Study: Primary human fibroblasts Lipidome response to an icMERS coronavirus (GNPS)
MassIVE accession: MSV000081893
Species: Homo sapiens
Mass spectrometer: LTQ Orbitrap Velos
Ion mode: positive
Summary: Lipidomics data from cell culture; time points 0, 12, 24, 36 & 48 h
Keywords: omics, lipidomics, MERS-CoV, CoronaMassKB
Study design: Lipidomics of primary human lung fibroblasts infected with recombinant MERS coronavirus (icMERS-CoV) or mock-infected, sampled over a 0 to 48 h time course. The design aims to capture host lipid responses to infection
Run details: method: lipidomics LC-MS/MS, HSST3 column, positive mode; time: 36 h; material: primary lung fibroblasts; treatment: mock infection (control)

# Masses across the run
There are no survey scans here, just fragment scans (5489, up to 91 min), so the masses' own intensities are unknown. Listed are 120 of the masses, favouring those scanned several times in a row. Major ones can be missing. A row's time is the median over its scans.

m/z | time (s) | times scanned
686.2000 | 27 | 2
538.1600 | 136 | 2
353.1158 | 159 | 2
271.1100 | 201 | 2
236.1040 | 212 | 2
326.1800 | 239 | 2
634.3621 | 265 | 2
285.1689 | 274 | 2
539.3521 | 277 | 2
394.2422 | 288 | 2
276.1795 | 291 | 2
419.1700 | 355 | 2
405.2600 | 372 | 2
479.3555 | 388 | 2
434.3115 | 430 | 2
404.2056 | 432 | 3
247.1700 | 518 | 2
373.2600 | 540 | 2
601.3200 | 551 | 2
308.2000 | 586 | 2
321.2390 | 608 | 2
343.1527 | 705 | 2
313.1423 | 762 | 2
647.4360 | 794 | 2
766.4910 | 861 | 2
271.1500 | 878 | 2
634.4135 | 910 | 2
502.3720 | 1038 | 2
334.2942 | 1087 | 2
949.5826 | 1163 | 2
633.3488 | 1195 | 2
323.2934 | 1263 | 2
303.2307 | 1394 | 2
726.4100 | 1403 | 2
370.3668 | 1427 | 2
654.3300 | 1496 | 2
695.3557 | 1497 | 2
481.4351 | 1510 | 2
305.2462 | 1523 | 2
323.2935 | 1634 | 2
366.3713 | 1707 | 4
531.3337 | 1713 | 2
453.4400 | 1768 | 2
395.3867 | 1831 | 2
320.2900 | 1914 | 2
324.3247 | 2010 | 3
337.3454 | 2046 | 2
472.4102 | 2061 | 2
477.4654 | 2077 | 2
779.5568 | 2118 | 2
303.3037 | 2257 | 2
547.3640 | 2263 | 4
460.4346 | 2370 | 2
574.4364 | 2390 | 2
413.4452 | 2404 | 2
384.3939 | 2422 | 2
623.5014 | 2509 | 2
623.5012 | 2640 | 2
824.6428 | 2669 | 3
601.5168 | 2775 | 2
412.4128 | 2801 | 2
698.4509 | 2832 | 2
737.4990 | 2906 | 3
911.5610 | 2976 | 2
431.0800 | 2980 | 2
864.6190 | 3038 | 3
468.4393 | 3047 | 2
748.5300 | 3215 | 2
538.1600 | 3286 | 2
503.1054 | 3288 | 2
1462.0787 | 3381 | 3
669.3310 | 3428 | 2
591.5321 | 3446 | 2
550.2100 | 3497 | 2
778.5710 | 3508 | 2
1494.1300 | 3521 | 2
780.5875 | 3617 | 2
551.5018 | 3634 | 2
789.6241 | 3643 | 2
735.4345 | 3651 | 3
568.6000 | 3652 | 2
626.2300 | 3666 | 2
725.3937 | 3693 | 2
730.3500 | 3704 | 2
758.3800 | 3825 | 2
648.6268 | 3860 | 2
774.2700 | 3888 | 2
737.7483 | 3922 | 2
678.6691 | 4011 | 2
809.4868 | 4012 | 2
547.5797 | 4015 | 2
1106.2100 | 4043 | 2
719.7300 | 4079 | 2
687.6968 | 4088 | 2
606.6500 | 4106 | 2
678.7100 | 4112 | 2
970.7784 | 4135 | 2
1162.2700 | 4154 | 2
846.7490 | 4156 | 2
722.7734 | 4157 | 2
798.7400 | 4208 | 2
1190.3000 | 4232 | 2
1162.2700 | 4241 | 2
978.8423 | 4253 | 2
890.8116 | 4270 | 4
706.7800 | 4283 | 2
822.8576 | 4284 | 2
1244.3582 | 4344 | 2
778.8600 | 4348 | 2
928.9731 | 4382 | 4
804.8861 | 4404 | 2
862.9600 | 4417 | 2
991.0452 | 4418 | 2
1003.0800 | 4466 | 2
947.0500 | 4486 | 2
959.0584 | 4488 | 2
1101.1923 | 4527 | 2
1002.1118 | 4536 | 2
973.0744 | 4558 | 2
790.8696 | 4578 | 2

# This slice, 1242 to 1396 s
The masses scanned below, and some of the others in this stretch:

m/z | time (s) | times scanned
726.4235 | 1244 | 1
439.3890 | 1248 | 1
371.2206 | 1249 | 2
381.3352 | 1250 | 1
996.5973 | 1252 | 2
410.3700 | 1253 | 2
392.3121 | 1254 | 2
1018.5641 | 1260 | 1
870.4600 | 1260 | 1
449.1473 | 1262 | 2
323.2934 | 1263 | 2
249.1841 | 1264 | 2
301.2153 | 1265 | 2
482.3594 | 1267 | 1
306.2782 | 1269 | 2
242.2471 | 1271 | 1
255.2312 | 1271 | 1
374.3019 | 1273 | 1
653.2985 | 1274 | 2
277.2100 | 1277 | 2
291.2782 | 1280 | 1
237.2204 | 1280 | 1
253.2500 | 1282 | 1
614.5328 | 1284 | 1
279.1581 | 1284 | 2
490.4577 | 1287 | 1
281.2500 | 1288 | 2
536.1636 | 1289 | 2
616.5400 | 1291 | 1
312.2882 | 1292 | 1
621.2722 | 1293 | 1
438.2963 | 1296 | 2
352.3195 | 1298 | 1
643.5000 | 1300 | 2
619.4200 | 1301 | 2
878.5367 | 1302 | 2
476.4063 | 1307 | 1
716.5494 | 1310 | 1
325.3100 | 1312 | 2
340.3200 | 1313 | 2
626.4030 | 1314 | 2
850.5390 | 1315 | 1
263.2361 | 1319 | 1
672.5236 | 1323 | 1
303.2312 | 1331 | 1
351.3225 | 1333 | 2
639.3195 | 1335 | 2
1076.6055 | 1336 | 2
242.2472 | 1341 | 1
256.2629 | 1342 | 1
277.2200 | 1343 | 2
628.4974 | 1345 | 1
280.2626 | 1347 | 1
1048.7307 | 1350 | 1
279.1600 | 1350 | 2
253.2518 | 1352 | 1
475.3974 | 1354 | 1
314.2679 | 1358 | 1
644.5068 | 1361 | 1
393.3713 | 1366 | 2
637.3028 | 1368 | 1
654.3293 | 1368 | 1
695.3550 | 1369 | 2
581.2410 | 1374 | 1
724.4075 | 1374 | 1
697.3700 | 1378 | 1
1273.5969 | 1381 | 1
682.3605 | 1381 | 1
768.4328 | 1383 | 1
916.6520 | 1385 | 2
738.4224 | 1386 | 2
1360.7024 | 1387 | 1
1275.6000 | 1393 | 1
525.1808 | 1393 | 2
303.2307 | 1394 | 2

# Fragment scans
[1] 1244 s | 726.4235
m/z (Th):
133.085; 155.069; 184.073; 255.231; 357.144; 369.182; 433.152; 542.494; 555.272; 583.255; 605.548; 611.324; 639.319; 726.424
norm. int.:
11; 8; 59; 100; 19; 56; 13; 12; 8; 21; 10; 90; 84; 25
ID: Formula: undetermined. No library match.

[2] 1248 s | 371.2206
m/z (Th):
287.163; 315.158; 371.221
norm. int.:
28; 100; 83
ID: Tentative composition C23H31O4+.
Peaks: m/z 287.163 C18H23O3+ (C5H8O lost); m/z 315.158 C19H23O4+ (C4H8 lost); m/z 371.221 C23H31O4+ precursor

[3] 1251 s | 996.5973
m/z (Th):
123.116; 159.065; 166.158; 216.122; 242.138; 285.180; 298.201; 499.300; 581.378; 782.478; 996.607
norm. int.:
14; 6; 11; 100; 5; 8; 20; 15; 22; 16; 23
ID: Small ions: 166.158 C11H20N+, 123.116 C9H15+. Formula: undetermined. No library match.

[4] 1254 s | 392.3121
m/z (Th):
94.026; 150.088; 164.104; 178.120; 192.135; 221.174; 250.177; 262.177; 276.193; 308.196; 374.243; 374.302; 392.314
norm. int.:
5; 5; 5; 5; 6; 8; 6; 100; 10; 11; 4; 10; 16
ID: Candidate ion formulas, none certain: C22H43NNaO3+, score 0.11. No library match.

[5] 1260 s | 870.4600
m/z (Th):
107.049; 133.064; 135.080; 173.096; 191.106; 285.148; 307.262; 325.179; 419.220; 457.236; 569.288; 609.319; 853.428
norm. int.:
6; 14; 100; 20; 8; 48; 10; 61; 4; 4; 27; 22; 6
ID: Ion C54H64NO9+, likely [M+NH4]+ of C54H60O9; structure open. Likely class: Benzene and substituted derivatives.
Ranked candidates for C54H60O9 [M+NH4]+: CC1(C)c2ccc(cc2)OCC(O)COc2ccc(cc2)C(C)(C)c2ccc(cc2)OCC(O)COc2ccc(cc2)C(C)(C)c2ccc(cc2)OCC(O)COc2ccc1cc2 0.16; CC(C)(c1ccc(O)cc1)c1ccc(OCC(O)COc2ccc(C(C)(C)c3ccc(OCC(O)COc4ccc(C(C)(C)c5ccc(OCC6CO6)cc5)cc4)cc3)cc2)cc1 (in silico) 0.06; C=C(C)c1ccccc1OCC(O)COc1ccc(C(C)(C)c2ccc(OCC(O)COc3ccc(C(C)(C)c4ccc(OCC(O)COc5ccccc5)cc4)cc3)cc2)cc1 (in silico) 0.03; other 0.75
Peaks: m/z 107.049 C7H7O+; m/z 133.064 C9H9O+; m/z 135.080 C9H11O+; m/z 173.096 C12H13O+; m/z 191.106 C12H15O2+; m/z 285.148 C18H21O3+; m/z 307.262 C20H35O2+; m/z 325.179 C21H25O3+; m/z 419.220 C27H31O4+; m/z 457.236 C30H33O4+; m/z 569.288 C36H41O6+; m/z 609.319 C39H45O6+; m/z 853.428 C54H61O9+ (NH3 lost)

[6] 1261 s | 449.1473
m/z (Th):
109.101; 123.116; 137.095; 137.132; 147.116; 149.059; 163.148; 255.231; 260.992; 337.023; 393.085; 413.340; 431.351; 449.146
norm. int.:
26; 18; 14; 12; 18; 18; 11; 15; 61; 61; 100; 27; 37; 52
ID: Neutral losses: C4H8 to 393.085. Small ions: 163.148 C12H19+, 147.116 C11H15+, 137.132 C10H17+, 123.116 C9H15+, 109.101 C8H13+. Candidate ion formulas, none certain: C20H25N4O6S+, score 0.09. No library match.

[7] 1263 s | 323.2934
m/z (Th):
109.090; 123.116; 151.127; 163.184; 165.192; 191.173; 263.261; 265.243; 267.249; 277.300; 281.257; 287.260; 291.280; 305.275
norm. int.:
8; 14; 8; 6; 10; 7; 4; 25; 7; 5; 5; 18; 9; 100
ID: Composition C21H39O2+; not identified further. This scan alone may not settle the call. Much of the strong signal is not assigned to this ion.

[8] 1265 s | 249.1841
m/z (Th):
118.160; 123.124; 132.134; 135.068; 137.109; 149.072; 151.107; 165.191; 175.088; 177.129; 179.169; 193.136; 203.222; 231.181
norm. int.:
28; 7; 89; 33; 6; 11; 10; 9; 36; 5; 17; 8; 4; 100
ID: Composition C16H25O2+; not identified further. This scan alone may not settle the call. Much of the strong signal is not assigned to this ion.

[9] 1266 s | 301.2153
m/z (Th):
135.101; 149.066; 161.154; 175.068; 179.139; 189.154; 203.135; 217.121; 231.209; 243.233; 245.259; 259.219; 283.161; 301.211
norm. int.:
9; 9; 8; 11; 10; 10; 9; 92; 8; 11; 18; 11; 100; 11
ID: Composition C20H29O2+; not identified further. This scan alone may not settle the call. Much of the strong signal is not assigned to this ion.

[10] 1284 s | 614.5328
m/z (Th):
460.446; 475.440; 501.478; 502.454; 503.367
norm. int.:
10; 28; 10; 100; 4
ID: Likely inorganic or metal-containing ion. This scan alone may not settle the call.

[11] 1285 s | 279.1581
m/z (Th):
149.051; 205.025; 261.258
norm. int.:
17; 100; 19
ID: Composition C16H23O4+; not identified further. This scan alone may not settle the call. Much of the strong signal is not assigned to this ion.

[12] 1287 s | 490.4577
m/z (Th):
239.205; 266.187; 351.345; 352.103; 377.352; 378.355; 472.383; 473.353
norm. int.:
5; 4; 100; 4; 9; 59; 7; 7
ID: Ion C28H56N7+, likely [M+H]+ of C28H55N7; structure open. This scan alone may not settle the call.
Peaks: m/z 351.345 C21H43N4+ (C7H13N3 lost)

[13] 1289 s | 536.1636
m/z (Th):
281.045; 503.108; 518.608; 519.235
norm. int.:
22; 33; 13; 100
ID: Likely siloxane background ion. This scan alone may not settle the call.

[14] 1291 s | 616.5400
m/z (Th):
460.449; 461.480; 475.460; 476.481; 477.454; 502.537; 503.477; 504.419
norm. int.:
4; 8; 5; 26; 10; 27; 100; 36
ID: Likely inorganic or metal-containing ion. This scan alone may not settle the call.

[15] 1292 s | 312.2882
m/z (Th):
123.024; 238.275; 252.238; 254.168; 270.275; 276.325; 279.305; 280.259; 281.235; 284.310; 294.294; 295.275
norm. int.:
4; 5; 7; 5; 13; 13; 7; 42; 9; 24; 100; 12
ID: Tentative composition C19H38NO2+. Much of the strong signal is not assigned to this ion.

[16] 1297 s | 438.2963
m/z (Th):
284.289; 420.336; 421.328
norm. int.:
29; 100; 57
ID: Composition C21H45NO6P+; not identified further. This scan alone may not settle the call. Much of the strong signal is not assigned to this ion.

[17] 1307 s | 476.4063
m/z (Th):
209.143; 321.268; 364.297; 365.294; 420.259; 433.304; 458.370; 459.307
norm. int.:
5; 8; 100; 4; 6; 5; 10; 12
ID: Candidate ion formulas, none certain: C30H54NO3+, score 0.08. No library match.

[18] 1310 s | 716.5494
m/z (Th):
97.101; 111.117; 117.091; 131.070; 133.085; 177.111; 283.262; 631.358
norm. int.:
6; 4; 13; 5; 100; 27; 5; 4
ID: Tentatively CCCCCCCCCCCCCCOCCOCCOCCOCCOCCOCCOCCOCCOCCOCCOCCO or a related isomer (C36H74O12, [M+NH4]+). Likely class: Organooxygen compounds.
Ranked candidates for C36H74O12 [M+NH4]+: CCCCCCCCCCCCCCOCCOCCOCCOCCOCCOCCOCCOCCOCCOCCOCCO 0.45; other 0.55
Peaks: m/z 97.101 C7H13+; m/z 111.117 C8H15+; m/z 117.091 C6H13O2+; m/z 131.070 C6H11O3+; m/z 133.085 C6H13O3+; m/z 177.111 C8H17O4+; m/z 283.262 C18H35O2+

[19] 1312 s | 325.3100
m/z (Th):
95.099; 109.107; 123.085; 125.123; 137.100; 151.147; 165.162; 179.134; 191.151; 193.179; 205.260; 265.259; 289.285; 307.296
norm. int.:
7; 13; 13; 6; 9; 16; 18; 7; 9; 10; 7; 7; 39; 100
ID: Tentative composition C21H41O2+.

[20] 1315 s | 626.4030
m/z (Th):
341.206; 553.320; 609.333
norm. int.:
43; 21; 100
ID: Composition C37H56NO7+; not identified further. This scan alone may not settle the call. Much of the strong signal is not assigned to this ion.

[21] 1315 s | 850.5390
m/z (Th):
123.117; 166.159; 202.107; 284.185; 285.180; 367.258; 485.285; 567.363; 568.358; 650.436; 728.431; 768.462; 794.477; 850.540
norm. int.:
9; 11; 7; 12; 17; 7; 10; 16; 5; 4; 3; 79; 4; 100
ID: Small ions: 166.159 C11H20N+, 123.117 C9H15+. Formula: undetermined. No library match.

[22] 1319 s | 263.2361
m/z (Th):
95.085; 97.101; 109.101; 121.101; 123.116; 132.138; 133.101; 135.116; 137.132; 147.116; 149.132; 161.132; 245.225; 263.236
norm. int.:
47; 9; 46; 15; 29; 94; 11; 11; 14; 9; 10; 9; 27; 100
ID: Composition C18H31O+; not identified further.
Peaks: m/z 95.085 C7H11+ (C11H20O lost); m/z 97.101 C7H13+ (C11H18O lost); m/z 109.101 C8H13+ (C10H18O lost); m/z 121.101 C9H13+ (C9H18O lost); m/z 123.116 C9H15+ (C9H16O lost); m/z 133.101 C10H13+ (C8H18O lost); m/z 135.116 C10H15+ (C8H16O lost); m/z 137.132 C10H17+ (C8H14O lost); m/z 147.116 C11H15+ (C7H16O lost); m/z 149.132 C11H17+ (C7H14O lost); m/z 161.132 C12H17+ (C6H14O lost); m/z 245.225 C18H29+ (H2O lost); m/z 263.236 C18H31O+ precursor

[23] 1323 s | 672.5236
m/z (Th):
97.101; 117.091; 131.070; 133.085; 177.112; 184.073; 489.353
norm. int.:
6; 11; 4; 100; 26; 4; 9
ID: Tentatively CCCCCCCCCCCCCCOCCOCCOCCOCCOCCOCCOCCOCCOCCOCCO or a related isomer (C34H70O11, [M+NH4]+). Likely class: Organooxygen compounds.
Ranked candidates for C34H70O11 [M+NH4]+: CCCCCCCCCCCCCCOCCOCCOCCOCCOCCOCCOCCOCCOCCOCCO 0.31; other 0.69
Peaks: m/z 97.101 C7H13+; m/z 117.091 C6H13O2+; m/z 131.070 C6H11O3+; m/z 133.085 C6H13O3+; m/z 177.112 C8H17O4+

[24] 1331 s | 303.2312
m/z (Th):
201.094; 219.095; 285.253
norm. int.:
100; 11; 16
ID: Composition C20H31O2+; not identified further. This scan alone may not settle the call. Much of the strong signal is not assigned to this ion.

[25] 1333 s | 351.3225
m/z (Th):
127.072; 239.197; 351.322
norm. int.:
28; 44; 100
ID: Ion C19H39N6+, likely [M+H]+ of C19H38N6; structure open.
Ranked candidates for C19H38N6 [M+H]+: CC(C)(C)CC(C)(C)Nc1nc(N)nc(NC(C)(C)CC(C)(C)C)n1 (in silico) 0.18; other 0.82
Peaks: m/z 239.197 C11H23N6+ (C8H16 lost); m/z 351.322 C19H39N6+ precursor

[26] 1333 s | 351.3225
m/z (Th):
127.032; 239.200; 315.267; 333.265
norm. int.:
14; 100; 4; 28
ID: Tentative composition C19H39N6+. This scan alone may not settle the call.

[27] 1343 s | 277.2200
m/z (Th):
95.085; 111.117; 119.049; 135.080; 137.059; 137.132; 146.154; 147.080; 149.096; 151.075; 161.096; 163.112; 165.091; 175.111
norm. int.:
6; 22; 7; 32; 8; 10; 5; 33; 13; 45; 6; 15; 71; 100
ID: Formula: undetermined. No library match.

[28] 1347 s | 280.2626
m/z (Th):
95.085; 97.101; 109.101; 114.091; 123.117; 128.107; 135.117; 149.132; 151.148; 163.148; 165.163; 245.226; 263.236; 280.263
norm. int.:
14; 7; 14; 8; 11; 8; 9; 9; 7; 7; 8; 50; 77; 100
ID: Lipid FA 18:2 amide (C18H33NO, [M+H]+); chains and positions are not fixed.
Peaks: m/z 95.085 C7H11+ (C11H23NO lost); m/z 97.101 C7H13+ (C11H21NO lost); m/z 109.101 C8H13+ (C10H21NO lost); m/z 114.091 C6H12NO+ (C12H22 lost); m/z 123.117 C9H15+ (C9H19NO lost); m/z 128.107 C7H14NO+ (C11H20 lost); m/z 135.117 C10H15+ (C8H19NO lost); m/z 149.132 C11H17+ (C7H17NO lost); m/z 151.148 C11H19+ (C7H15NO lost); m/z 163.148 C12H19+ (C6H15NO lost); m/z 165.163 C12H21+ (C6H13NO lost); m/z 245.226 C18H29+ (H2O + NH3 lost); m/z 263.236 C18H31O+ (NH3 lost); m/z 280.263 C18H34NO+ precursor

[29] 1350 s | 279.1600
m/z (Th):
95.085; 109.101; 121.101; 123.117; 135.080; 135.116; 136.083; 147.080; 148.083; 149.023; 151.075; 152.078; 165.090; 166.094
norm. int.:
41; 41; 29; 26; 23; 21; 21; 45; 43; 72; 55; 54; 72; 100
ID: Composition C16H23O4+; not identified further.
Peaks: m/z 95.085 C7H11+ (C9H12O4 lost); m/z 109.101 C8H13+ (C8H10O4 lost); m/z 121.101 C9H13+ (C7H10O4 lost); m/z 123.117 C9H15+ (C7H8O4 lost); m/z 135.080 C9H11O+ (C7H12O3 lost); m/z 135.116 C10H15+ (C6H8O4 lost); m/z 147.080 C10H11O+ (C6H12O3 lost); m/z 149.023 C8H5O3+ (C8H18O lost); m/z 151.075 C9H11O2+ (C7H12O2 lost); m/z 165.090 C10H13O2+ (C6H10O2 lost)

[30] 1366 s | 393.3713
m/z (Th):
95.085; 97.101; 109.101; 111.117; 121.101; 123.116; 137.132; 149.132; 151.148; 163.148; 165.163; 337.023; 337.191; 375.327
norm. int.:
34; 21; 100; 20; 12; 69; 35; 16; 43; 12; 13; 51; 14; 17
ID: Tentative composition C26H49O2+.
Peaks: m/z 95.085 C7H11+; m/z 97.101 C7H13+; m/z 109.101 C8H13+; m/z 111.117 C8H15+; m/z 121.101 C9H13+; m/z 123.116 C9H15+; m/z 137.132 C10H17+; m/z 149.132 C11H17+; m/z 151.148 C11H19+; m/z 163.148 C12H19+; m/z 165.163 C12H21+

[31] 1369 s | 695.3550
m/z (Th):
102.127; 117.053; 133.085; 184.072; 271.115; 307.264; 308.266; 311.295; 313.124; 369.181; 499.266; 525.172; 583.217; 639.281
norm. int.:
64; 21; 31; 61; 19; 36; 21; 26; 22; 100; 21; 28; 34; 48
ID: Small ions: 117.053 C5H9O3+, 102.127 C6H16N+. Formula: undetermined. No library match.

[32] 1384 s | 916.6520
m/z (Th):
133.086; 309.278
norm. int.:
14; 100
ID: [M+NH4]+ of C46H90O16; probably CCCCCCCCC=CCCCCCCCC(=O)OCCOCCOCCOCCOCCOCCOCCOCCOCCOCCOCCOCCOCCOCCO or a near isomer. This scan alone may not settle the call.
Peaks: m/z 133.086 C6H13O3+; m/z 309.278 C20H37O2+

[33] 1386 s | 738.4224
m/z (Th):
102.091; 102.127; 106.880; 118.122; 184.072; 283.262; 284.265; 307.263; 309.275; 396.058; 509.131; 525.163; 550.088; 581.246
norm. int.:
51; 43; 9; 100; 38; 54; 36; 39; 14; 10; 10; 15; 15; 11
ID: Small ions: 118.122 C6H16NO+, 102.127 C6H16N+. Formula: undetermined. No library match.

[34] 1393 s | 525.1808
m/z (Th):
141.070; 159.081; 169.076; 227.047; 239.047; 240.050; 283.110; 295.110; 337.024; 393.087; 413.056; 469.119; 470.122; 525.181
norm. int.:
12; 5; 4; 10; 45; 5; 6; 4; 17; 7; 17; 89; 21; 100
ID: Tentative composition C25H35O8P2+. This scan alone may not settle the call.
Ranked candidates for C25H34O8P2 [M+H]+: CC(C)(C)c1ccc(OP2(=O)OCC3(CO2)COP(=O)(Oc2ccc(C(C)(C)C)cc2)OC3)cc1 (in silico) 0.08; CC(C)(C)c1ccccc1OP1(=O)OCC2(CO1)COP(=O)(Oc1ccccc1C(C)(C)C)OC2 (in silico) 0.03; other 0.89
Peaks: m/z 141.070 C11H9+; m/z 159.081 C11H11O+; m/z 337.024 C11H15O8P2+ (C14H20 lost); m/z 413.056 C17H19O8P2+ (C8H16 lost); m/z 469.119 C21H27O8P2+ (C4H8 lost); m/z 525.181 C25H35O8P2+ precursor

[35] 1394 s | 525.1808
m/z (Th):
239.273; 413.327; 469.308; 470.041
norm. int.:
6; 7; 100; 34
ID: Tentative composition C25H35O8P2+. This scan alone may not settle the call. Much of the strong signal is not assigned to this ion.

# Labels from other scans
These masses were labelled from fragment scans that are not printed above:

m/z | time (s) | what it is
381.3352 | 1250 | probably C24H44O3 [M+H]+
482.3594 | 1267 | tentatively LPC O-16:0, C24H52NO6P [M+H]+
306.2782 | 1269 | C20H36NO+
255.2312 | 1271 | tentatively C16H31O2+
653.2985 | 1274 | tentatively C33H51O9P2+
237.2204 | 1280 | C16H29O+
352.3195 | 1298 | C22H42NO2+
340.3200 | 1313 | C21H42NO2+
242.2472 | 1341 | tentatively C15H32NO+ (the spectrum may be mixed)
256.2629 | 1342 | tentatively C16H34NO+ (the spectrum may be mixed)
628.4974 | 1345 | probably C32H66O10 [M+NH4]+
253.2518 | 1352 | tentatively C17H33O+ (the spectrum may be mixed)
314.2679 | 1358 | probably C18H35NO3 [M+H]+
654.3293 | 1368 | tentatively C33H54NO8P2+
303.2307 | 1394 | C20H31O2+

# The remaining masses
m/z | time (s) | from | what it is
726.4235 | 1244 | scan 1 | unknown
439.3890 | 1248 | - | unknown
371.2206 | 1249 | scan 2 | tentatively C23H31O4+
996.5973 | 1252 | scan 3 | unknown
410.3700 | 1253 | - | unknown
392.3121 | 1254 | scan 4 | unknown
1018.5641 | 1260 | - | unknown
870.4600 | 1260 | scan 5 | probably C54H60O9 [M+NH4]+
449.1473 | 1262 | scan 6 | unknown
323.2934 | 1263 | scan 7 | probably C21H39O2+ (the spectrum may be mixed)
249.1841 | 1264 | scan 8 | probably C16H25O2+ (the spectrum may be mixed)
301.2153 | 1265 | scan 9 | probably C20H29O2+ (the spectrum may be mixed)
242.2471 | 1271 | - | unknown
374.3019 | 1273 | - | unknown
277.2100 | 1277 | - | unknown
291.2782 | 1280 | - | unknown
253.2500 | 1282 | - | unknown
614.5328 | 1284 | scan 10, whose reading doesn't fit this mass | unknown
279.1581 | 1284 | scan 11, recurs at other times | probably C16H23O4+ (the spectrum may be mixed) (perhaps background, or a peak's tail)
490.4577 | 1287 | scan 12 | probably C28H55N7 [M+H]+
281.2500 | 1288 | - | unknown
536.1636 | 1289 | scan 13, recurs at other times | probably a siloxane background ion (perhaps background, or a peak's tail)
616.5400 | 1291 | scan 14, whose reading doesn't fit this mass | unknown
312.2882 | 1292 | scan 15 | tentatively C19H38NO2+ (the spectrum may be mixed)
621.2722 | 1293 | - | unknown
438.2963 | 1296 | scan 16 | probably C21H45NO6P+ (the spectrum may be mixed)
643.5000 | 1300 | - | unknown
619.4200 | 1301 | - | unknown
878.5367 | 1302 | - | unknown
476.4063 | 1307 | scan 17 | unknown
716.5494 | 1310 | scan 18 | tentatively CCCCCCCCCCCCCCOCCOCCOCCOCCOCCOCCOCCOCCOCCOCCOCCO or an isomer, C36H74O12 [M+NH4]+, usually a lab contaminant
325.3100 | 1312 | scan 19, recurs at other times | tentatively C21H41O2+ (perhaps background, or a peak's tail)
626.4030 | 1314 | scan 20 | probably C37H56NO7+ (the spectrum may be mixed)
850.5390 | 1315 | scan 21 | unknown
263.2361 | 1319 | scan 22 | C18H31O+
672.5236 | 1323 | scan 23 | tentatively CCCCCCCCCCCCCCOCCOCCOCCOCCOCCOCCOCCOCCOCCOCCO or an isomer, C34H70O11 [M+NH4]+, usually a lab contaminant
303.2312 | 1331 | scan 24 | probably C20H31O2+ (the spectrum may be mixed)
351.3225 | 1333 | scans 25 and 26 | probably C19H38N6 [M+H]+
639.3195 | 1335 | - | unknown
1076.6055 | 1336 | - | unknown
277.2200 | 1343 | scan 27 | unknown
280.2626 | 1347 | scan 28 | FA 18:2 amide, C18H33NO [M+H]+
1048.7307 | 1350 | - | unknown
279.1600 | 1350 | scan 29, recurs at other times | C16H23O4+ (perhaps background, or a peak's tail)
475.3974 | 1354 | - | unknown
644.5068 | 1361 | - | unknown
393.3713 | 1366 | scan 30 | tentatively C26H49O2+
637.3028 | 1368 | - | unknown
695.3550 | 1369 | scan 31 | unknown
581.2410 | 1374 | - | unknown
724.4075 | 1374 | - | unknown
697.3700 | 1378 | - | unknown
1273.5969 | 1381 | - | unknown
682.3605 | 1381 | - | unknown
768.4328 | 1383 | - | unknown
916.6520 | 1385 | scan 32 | likely CCCCCCCCC=CCCCCCCCC(=O)OCCOCCOCCOCCOCCOCCOCCOCCOCCOCCOCCOCCOCCOCCO or an isomer, C46H90O16 [M+NH4]+, usually a lab contaminant
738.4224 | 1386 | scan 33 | unknown
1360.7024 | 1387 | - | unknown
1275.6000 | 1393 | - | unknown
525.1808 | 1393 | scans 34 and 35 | tentatively C25H35O8P2+